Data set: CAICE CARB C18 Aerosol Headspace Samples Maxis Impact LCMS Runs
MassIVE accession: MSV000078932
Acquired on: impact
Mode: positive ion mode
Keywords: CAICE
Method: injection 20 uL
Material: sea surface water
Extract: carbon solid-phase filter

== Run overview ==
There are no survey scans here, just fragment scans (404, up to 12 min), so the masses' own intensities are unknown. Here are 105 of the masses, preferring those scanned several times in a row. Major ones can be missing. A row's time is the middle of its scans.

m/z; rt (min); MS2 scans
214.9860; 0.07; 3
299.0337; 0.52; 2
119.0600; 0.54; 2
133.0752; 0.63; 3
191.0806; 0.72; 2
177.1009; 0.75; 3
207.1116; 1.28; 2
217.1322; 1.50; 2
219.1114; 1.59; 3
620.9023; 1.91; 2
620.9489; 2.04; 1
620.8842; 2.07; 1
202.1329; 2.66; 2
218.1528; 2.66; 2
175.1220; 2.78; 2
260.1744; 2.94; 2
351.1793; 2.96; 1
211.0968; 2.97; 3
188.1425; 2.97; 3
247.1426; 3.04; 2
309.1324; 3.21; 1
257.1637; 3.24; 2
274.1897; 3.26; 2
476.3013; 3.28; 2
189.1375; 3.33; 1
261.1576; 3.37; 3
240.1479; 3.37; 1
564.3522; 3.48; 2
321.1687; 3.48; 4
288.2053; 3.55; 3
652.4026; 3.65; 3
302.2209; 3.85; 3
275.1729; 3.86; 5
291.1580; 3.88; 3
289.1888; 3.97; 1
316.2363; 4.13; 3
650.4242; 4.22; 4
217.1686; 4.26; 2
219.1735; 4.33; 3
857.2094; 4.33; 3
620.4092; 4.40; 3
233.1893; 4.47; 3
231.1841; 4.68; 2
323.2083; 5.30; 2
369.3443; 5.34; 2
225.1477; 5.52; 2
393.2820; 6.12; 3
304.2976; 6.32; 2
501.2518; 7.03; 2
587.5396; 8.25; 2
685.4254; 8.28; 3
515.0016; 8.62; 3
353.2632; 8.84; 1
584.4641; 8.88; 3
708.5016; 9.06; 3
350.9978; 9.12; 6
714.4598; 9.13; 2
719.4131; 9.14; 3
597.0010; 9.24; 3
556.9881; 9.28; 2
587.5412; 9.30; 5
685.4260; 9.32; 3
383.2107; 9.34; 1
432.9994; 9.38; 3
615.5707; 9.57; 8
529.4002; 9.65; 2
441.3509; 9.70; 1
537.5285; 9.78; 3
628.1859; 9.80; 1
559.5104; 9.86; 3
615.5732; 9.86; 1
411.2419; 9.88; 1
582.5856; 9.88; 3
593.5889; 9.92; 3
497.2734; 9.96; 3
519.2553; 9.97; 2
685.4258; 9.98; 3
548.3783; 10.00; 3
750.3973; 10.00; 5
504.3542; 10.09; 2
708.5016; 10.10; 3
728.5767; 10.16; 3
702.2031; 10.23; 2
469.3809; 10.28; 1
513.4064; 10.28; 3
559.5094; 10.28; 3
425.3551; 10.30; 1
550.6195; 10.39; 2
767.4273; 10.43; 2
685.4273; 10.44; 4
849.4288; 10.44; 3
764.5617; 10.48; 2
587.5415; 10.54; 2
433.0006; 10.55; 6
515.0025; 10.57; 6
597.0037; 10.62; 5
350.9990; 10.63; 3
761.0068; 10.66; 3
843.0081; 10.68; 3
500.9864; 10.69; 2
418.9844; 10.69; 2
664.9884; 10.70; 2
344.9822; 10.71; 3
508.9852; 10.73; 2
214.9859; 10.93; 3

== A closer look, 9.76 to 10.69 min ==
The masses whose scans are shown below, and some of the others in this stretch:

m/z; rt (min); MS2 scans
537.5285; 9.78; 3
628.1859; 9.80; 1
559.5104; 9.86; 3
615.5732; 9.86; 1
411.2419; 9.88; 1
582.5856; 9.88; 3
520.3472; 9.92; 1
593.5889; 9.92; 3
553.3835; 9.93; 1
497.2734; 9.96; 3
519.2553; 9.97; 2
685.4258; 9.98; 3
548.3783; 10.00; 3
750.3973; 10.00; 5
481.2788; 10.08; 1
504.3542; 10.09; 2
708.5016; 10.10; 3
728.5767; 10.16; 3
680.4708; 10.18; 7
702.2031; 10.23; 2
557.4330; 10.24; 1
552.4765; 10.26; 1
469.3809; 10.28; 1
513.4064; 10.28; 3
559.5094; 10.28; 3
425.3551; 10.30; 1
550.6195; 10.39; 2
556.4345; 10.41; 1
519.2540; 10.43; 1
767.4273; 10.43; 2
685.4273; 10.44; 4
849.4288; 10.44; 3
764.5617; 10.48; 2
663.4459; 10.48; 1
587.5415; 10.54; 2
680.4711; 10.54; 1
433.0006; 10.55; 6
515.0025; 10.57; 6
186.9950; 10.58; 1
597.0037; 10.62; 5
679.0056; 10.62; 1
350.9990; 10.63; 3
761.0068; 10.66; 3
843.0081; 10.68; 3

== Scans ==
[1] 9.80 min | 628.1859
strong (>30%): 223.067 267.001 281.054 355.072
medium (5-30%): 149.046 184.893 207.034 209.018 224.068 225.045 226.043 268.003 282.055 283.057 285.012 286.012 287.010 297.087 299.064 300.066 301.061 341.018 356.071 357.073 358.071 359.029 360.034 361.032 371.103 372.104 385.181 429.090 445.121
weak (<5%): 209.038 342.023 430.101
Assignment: Level 4: C27H34NO16+.
Annotated peaks:
  149.046 C5H9O5+
  300.066 C19H10NO3+
  356.071 C7H18NO15+
  360.034 C16H10NO9+
  385.181 C26H25O3+
  429.090 C14H21O15+
  430.101 C17H20NO12+
  445.121 C15H25O15+

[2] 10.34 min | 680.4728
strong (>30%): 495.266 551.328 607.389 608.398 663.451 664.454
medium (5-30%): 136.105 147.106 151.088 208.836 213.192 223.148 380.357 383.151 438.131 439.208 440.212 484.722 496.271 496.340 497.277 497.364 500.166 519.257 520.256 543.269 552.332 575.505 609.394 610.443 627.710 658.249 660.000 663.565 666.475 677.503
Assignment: Ion formula probably C42H67NO4P+. Class: Organic phosphoric acids and derivatives.
Annotated peaks:
  439.208 C26H32O4P+
  495.266 C30H40O4P+
  497.277 C30H42O4P+
  551.328 C34H48O4P+
  607.389 C38H56O4P+
  610.443 C38H61NO3P+
  663.451 C42H64O4P+
  664.454 C41H63NO4P+

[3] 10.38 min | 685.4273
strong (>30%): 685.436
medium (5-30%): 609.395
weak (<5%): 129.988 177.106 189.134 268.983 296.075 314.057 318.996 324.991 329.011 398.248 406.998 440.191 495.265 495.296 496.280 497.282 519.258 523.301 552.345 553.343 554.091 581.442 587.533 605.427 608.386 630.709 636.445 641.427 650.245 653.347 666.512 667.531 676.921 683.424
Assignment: Ion formula probably C42H63NaO4P+. This ion alone may not settle the call.

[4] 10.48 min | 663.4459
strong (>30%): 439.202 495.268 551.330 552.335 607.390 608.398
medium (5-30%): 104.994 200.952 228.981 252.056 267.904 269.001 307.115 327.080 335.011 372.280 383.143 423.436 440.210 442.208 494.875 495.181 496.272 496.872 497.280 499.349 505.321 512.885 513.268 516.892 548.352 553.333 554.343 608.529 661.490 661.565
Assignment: [M+H]+ of C42H63O4P; probably Tris(2,4-di-tert-butylphenyl)phosphate, CC(C)(C)c1ccc(OP(=O)(Oc2ccc(C(C)(C)C)cc2C(C)(C)C)Oc2ccc(C(C)(C)C)cc2C(C)(C)C)c(C(C)(C)C)c1 or a near isomer.
Chance of each structure for C42H63O4P [M+H]+:
  Tris(2,4-di-tert-butylphenyl)phosphate, CC(C)(C)c1ccc(OP(=O)(Oc2ccc(C(C)(C)C)cc2C(C)(C)C)Oc2ccc(C(C)(C)C)cc2C(C)(C)C)c(C(C)(C)C)c1: 40%
  not listed: 60%
Annotated peaks:
  307.115 C23H15O+
  383.143 C22H24O4P+
  439.202 C26H32O4P+
  495.268 C30H40O4P+
  497.280 C30H42O4P+
  551.330 C34H48O4P+
  607.390 C38H56O4P+

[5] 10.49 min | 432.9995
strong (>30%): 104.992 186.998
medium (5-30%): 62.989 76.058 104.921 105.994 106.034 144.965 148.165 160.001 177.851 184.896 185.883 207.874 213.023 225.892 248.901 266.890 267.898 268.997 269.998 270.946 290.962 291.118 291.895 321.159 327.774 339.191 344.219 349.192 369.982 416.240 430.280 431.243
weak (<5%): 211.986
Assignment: Likely salt cluster ion: C10H15O10Na6+. A better scan would help confirm this.

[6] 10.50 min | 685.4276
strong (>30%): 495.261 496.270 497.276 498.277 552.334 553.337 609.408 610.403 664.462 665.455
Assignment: Elutes with scan 4, and the two masses fit one molecule, C42H63O4P, as [M+H]+ there and [M+Na]+ here. [M+Na]+ of C42H63O4P; best candidate, uncertain: Tris(2,4-di-tert-butylphenyl)phosphate, CC(C)(C)c1ccc(OP(=O)(Oc2ccc(C(C)(C)C)cc2C(C)(C)C)Oc2ccc(C(C)(C)C)cc2C(C)(C)C)c(C(C)(C)C)c1. This ion alone may not settle the call.
Annotated peaks:
  553.337 C32H51NaO4P+

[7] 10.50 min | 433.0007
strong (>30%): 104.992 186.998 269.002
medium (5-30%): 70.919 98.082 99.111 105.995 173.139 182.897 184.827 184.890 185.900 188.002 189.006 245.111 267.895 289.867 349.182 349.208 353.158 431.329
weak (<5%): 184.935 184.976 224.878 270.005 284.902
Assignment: Likely salt cluster ion: C10H15O10Na6+.

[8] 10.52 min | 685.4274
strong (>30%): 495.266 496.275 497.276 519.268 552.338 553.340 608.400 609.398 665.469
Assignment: Comes out with scan 4, and together they fit one molecule, C42H63O4P, as [M+H]+ there and [M+Na]+ here. [M+Na]+ of C42H63O4P; best candidate, uncertain: Tris(2,4-di-tert-butylphenyl)phosphate, CC(C)(C)c1ccc(OP(=O)(Oc2ccc(C(C)(C)C)cc2C(C)(C)C)Oc2ccc(C(C)(C)C)cc2C(C)(C)C)c(C(C)(C)C)c1. This ion alone may not settle the call.

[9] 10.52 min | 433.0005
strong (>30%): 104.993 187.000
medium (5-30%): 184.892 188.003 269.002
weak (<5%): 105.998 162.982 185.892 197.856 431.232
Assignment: Likely salt cluster ion: C10H15O10Na6+. A better scan would help confirm this.

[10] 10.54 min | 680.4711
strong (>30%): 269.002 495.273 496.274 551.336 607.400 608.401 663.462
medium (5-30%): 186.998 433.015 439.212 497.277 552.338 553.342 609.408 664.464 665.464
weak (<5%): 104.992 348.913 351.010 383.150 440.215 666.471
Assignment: Ion formula probably C42H67NO4P+. A better scan would help confirm this. Some main peaks are unassigned, so the spectrum may be mixed.

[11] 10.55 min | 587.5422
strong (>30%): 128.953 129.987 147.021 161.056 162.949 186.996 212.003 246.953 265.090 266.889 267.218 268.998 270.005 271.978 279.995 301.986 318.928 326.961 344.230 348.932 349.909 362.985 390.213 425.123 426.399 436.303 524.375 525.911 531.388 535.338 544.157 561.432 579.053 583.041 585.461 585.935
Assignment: Ion formula probably C36H72N2NaO2+. This ion alone may not settle the call.

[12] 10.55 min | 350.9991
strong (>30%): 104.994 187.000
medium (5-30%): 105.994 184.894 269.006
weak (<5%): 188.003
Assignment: Likely salt cluster ion: C8H12O8Na5+. A better scan would help confirm this.

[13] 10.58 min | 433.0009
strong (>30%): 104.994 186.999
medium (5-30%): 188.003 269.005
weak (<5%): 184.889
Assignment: Likely salt cluster ion: C10H15O10Na6+.

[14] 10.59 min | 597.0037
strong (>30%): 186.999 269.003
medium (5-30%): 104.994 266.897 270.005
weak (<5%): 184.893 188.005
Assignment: Likely salt cluster ion: C14H21O14Na8+. A better scan would help confirm this.

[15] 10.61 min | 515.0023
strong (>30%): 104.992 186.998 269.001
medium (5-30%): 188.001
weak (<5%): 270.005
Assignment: Candidate ion formulas, none certain: C18H15N2O12S2+ 0.10. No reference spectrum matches.

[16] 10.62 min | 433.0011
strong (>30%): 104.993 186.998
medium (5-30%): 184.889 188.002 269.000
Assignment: Likely salt cluster ion: C10H15O10Na6+. A better scan would help confirm this.

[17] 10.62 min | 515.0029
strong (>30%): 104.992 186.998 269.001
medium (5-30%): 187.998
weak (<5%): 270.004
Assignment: Candidate ion formulas, none certain: C18H15N2O12S2+ 0.10. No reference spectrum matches.

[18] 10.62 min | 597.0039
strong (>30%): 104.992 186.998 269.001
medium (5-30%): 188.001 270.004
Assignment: Likely salt cluster ion: C14H21O14Na8+. A better scan would help confirm this.

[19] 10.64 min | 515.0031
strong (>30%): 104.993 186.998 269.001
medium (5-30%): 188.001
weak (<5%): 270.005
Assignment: Candidate ion formulas, none certain: C18H15N2O12S2+ 0.22. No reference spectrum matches.

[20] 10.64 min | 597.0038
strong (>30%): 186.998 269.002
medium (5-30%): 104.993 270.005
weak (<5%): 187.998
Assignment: Likely salt cluster ion: C14H21O14Na8+. A better scan would help confirm this.

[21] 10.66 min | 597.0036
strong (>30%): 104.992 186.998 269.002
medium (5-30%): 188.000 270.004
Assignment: Likely salt cluster ion: C14H21O14Na8+. A better scan would help confirm this.

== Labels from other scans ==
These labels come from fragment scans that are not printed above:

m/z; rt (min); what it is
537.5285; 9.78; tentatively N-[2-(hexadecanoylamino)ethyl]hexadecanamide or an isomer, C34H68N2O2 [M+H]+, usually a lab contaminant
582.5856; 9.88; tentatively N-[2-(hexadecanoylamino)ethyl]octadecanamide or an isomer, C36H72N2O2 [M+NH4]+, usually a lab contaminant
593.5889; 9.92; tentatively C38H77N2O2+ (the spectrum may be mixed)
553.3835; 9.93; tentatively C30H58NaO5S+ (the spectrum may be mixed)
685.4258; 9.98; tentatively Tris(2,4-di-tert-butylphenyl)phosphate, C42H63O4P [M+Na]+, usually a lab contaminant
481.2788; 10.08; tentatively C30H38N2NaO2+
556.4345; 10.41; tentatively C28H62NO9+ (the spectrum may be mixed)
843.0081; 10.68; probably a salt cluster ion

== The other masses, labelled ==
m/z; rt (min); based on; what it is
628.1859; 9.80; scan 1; C27H34NO16+
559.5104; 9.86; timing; probably [M+Na]+ of the molecule that gives 537.5285 (tentatively N-[2-(hexadecanoylamino)ethyl]hexadecanamide or an isomer), usually a lab contaminant
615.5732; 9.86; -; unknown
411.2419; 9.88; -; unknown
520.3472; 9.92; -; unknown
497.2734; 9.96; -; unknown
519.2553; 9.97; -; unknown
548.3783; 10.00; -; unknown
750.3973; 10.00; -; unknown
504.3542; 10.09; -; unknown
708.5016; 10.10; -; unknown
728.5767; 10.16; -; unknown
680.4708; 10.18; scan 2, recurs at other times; tentatively C42H67NO4P+ (perhaps background, or a peak's tail)
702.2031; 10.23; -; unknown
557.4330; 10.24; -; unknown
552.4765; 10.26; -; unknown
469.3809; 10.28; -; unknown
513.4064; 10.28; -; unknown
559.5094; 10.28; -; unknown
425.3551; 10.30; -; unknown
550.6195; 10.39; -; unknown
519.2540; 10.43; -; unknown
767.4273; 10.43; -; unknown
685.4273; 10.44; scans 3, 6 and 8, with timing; probably [M+Na]+ of the molecule that gives 663.4459 (likely Tris(2,4-di-tert-butylphenyl)phosphate or an isomer), usually a lab contaminant
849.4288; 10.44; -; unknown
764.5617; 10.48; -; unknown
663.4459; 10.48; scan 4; likely Tris(2,4-di-tert-butylphenyl)phosphate or an isomer, C42H63O4P [M+H]+, usually a lab contaminant
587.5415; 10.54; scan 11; tentatively C36H72N2NaO2+
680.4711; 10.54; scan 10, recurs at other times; tentatively C42H67NO4P+ (the spectrum may be mixed) (perhaps background, or a peak's tail)
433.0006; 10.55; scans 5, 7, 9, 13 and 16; probably a salt cluster ion
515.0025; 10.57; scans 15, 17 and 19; unknown
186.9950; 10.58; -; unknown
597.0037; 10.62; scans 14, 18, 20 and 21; probably a salt cluster ion
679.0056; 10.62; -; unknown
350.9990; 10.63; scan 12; probably a salt cluster ion
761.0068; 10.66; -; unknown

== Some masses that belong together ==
- At 9.78 min, 2 masses probably come from one molecule, tentatively N-[2-(hexadecanoylamino)ethyl]hexadecanamide or an isomer (C34H68N2O2), usually a lab contaminant: 537.5285 [M+H]+ and 559.5104 [M+Na]+.
- At 10.48 min, 2 masses probably come from one molecule, likely Tris(2,4-di-tert-butylphenyl)phosphate or an isomer (C42H63O4P), usually a lab contaminant: 663.4459 [M+H]+ and 685.4273 [M+Na]+.